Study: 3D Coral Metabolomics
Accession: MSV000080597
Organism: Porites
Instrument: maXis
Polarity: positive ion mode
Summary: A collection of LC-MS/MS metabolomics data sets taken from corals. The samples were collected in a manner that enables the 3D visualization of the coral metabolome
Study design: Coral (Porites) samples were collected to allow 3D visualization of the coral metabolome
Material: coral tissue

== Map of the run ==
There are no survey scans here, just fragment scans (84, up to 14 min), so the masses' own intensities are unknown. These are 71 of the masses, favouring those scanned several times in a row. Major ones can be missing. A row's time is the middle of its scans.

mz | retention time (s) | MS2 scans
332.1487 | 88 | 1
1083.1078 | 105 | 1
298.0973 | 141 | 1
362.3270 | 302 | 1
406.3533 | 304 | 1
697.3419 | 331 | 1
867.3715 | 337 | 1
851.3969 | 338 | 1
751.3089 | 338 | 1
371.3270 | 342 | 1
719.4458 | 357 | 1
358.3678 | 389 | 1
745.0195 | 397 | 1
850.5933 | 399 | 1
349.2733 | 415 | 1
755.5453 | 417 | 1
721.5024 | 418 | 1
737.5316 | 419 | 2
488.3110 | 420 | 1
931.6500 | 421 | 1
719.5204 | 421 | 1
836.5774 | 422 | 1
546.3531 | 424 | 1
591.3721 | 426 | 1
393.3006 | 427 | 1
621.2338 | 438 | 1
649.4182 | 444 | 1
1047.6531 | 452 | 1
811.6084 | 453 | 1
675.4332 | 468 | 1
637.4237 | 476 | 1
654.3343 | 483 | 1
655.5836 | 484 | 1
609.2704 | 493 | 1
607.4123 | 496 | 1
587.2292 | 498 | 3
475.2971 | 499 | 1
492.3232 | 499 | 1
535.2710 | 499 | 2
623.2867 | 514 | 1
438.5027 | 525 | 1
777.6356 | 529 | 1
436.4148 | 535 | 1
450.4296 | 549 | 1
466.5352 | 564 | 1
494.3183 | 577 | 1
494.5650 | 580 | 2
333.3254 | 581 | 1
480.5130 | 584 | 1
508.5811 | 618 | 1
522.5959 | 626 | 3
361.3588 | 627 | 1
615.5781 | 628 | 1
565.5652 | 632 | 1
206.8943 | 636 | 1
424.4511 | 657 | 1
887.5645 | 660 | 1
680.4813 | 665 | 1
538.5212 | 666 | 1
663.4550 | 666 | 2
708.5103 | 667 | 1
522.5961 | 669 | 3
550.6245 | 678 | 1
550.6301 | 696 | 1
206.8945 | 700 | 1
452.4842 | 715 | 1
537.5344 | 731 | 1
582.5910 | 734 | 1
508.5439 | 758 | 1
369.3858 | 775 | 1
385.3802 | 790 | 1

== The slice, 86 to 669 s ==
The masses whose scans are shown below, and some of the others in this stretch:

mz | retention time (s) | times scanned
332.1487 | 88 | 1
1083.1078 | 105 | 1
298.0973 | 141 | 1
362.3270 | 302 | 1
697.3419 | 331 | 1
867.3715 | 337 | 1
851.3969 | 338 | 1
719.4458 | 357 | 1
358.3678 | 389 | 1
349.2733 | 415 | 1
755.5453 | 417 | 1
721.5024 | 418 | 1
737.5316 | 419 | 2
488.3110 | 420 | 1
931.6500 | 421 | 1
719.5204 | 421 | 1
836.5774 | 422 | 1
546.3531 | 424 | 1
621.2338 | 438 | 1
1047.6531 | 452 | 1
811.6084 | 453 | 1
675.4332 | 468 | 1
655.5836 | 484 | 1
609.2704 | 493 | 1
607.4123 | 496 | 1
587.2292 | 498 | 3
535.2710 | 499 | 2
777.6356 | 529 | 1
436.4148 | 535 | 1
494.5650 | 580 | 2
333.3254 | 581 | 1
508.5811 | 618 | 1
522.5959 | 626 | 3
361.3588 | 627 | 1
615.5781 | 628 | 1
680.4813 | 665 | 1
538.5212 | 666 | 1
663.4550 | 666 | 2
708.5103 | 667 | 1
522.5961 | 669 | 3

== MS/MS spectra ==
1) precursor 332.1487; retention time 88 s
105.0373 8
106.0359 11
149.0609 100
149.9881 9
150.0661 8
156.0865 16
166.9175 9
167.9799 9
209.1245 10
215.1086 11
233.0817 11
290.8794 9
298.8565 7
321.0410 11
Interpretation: Ion formula probably C18H22NO5+.
Assigned peaks:
  149.0609 C9H9O2+
  233.0817 C13H13O4+

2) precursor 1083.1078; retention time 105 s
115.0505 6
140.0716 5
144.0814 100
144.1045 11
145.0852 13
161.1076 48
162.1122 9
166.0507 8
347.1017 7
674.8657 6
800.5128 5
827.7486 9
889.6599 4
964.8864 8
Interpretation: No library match. No formula scored well. Small ions: 144.0814 C10H10N+, 140.0716 C7H10NO2+.

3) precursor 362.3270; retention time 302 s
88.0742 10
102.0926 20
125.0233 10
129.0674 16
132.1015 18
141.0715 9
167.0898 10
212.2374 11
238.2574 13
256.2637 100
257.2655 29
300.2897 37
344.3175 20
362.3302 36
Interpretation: Ion formula probably C20H44NO4+.
Assigned peaks:
  102.0926 C5H12NO+
  132.1015 C6H14NO2+
  212.2374 C14H30N+
  256.2637 C16H34NO+
  300.2897 C18H38NO2+
  344.3175 C20H42NO3+
  362.3302 precursor

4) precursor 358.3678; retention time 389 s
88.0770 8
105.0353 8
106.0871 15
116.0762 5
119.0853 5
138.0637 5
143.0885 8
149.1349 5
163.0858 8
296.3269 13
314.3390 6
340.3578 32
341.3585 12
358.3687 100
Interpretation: Ion formula C22H48NO2+; adduct and structure open.

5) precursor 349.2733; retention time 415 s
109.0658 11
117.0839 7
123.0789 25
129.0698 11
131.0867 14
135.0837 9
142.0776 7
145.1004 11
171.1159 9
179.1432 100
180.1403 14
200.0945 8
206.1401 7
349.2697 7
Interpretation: Ion formula C22H37O3+; adduct and structure open.
Assigned peaks:
  109.0658 C7H9O+
  129.0698 C10H9+
  131.0867 C10H11+
  145.1004 C11H13+
  171.1159 C13H15+
  179.1432 C12H19O+
  349.2697 precursor
Structure candidates for C22H36O3 [M+H]+, most likely first:
  12,15-Epoxy-13,14-dimethyleicosa-10,12,14-trienoic acid, CCCCCc1oc(C=CCCCCCCCCC(=O)O)c(C)c1C 15%
  CCCC=Cc1oc(CCCCCCCCCCC(=O)O)c(C)c1C 5%
  COCC1CC2(C)C(CCC3C2CCC2(C)C3CCC2(C)O)CC1=O 3%
  not listed 77%

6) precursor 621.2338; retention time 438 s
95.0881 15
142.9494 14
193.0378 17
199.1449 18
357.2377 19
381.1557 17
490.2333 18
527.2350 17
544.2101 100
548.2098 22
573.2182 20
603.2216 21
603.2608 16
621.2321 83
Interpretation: Ion formula probably C35H33N4O7+.

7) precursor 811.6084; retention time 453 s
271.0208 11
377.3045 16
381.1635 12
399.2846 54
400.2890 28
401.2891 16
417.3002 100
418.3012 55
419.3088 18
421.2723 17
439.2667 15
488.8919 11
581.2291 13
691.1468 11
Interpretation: Ion formula C48H84NaO8+; adduct and structure open. A better scan would help confirm this.
Assigned peaks:
  399.2846 C24H40NaO3+

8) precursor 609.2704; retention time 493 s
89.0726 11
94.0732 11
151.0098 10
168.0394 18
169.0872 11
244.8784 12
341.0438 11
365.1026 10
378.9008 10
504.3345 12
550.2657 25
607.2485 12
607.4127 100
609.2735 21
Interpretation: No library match. No formula scored well. Small ions: 168.0394 C6H6N3O3+.

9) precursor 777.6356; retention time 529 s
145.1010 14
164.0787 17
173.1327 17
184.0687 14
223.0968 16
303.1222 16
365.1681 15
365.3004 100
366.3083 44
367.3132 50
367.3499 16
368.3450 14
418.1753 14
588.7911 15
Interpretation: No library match. No formula scored well. Small ions: 173.1327 C13H17+, 145.1010 C11H13+.

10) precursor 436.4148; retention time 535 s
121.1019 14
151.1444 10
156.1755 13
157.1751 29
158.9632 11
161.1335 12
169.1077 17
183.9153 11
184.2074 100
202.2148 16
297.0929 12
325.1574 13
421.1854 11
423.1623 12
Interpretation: Ion formula probably C28H54NO2+.
Assigned peaks:
  121.1019 C9H13+
  156.1755 C10H22N+
  161.1335 C12H17+
  184.2074 C12H26N+

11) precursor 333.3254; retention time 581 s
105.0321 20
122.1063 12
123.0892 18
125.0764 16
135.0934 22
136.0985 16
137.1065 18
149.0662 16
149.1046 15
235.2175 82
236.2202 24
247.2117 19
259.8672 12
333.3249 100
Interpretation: Ion formula probably C22H41N2+.

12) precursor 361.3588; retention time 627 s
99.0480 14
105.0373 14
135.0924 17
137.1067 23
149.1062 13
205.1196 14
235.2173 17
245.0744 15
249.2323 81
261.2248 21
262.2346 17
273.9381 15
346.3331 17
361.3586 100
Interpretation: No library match. Ranked ion formulas (unconfirmed): C24H45N2+, score 0.14.

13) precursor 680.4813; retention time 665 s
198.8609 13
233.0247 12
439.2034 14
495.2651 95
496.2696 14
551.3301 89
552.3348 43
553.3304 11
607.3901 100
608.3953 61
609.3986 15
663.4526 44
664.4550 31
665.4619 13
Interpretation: [M+NH4]+ of C42H63O4P, probably Tris(2,4-di-tert-butylphenyl)phosphate, CC(C)(C)c1ccc(OP(=O)(Oc2ccc(C(C)(C)C)cc2C(C)(C)C)Oc2ccc(C(C)(C)C)cc2C(C)(C)C)c(C(C)(C)C)c1. Class: Organic phosphoric acids and derivatives.
Assigned peaks:
  439.2034 C26H32O4P+
  495.2651 C30H40O4P+
  551.3301 C34H48O4P+
  607.3901 C38H56O4P+
  663.4526 C42H64O4P+
Structure candidates for C42H63O4P [M+NH4]+, most likely first:
  Tris(2,4-di-tert-butylphenyl)phosphate, CC(C)(C)c1ccc(OP(=O)(Oc2ccc(C(C)(C)C)cc2C(C)(C)C)Oc2ccc(C(C)(C)C)cc2C(C)(C)C)c(C(C)(C)C)c1 77%
  not listed 23%

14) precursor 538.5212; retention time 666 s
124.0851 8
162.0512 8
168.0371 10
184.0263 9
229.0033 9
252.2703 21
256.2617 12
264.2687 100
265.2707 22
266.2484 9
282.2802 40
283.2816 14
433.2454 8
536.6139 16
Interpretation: ceramide; Cer 18:1;O2/16:0; C34H67NO3; [M+H]+. Double-bond positions are not determined.
Assigned peaks:
  252.2703 C17H34N+
  256.2617 C16H34NO+
  264.2687 C18H34N+
  266.2484 C17H32NO+
  282.2802 C18H36NO+

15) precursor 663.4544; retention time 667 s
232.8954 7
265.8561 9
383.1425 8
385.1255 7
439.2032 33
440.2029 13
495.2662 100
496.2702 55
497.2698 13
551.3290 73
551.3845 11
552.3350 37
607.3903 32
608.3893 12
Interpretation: Appears at about the same time as scan 13, and together they fit one molecule, C42H63O4P, as [M+NH4]+ there and [M+H]+ here. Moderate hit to Tris(2,4-di-tert-butylphenyl)phosphate, c1(C(C)(C)C)cc(C(C)(C)C)ccc1OP(=O)(Oc1ccc(C(C)(C)C)cc1C(C)(C)C)Oc1ccc(C(C)(C)C)cc1C(C)(C)C; C42H63O4P as [M+H]+. The formula is firmer than the structure.
Assigned peaks:
  383.1425 C22H24O4P+
  439.2032 C26H32O4P+
  495.2662 C30H40O4P+
  551.3290 C34H48O4P+
  607.3903 C38H56O4P+

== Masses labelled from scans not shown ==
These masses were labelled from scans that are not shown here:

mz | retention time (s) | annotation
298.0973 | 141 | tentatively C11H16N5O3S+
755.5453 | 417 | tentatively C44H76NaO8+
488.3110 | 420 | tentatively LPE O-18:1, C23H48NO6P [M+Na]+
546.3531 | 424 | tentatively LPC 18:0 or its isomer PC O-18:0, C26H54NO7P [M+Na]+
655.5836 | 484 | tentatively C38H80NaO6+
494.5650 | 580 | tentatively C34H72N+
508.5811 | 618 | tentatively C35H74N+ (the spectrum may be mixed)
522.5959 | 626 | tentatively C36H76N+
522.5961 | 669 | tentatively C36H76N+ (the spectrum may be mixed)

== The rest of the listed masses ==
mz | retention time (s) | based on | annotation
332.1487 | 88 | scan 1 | tentatively C18H22NO5+
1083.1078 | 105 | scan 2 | not assigned
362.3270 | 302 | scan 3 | tentatively C20H44NO4+
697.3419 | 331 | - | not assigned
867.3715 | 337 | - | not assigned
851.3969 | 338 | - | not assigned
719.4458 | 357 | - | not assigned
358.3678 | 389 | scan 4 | probably C22H48NO2+
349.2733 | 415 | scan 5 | C22H37O3+
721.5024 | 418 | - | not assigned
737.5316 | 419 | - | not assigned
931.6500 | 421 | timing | probably [2M+H]+ of the molecule that gives 488.3110 (tentatively LPE O-18:1)
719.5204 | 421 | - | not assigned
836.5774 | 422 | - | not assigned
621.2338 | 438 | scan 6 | tentatively C35H33N4O7+
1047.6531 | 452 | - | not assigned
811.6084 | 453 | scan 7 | probably C48H84NaO8+
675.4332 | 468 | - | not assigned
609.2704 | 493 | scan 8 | not assigned
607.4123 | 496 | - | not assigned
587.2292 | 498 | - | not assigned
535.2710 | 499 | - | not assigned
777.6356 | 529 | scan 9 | not assigned
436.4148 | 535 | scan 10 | tentatively C28H54NO2+
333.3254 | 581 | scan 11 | tentatively C22H41N2+
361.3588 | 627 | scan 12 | not assigned
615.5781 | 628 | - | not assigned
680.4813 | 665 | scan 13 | likely Tris(2,4-di-tert-butylphenyl)phosphate, C42H63O4P [M+NH4]+, usually a lab contaminant
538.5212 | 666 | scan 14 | Cer 18:1;O2/16:0, C34H67NO3 [M+H]+
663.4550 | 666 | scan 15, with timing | probably [M+H]+ of the molecule that gives 680.4813 (likely Tris(2,4-di-tert-butylphenyl)phosphate), usually a lab contaminant
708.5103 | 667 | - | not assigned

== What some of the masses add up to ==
- At 420 s, 2 masses probably come from one molecule, tentatively LPE O-18:1 (C23H48NO6P): 488.3110 [M+Na]+ and 931.6500 [2M+H]+.
- At 665 s, 2 masses probably come from one molecule, likely Tris(2,4-di-tert-butylphenyl)phosphate (C42H63O4P), usually a lab contaminant: 680.4813 [M+NH4]+ and 663.4550 [M+H]+.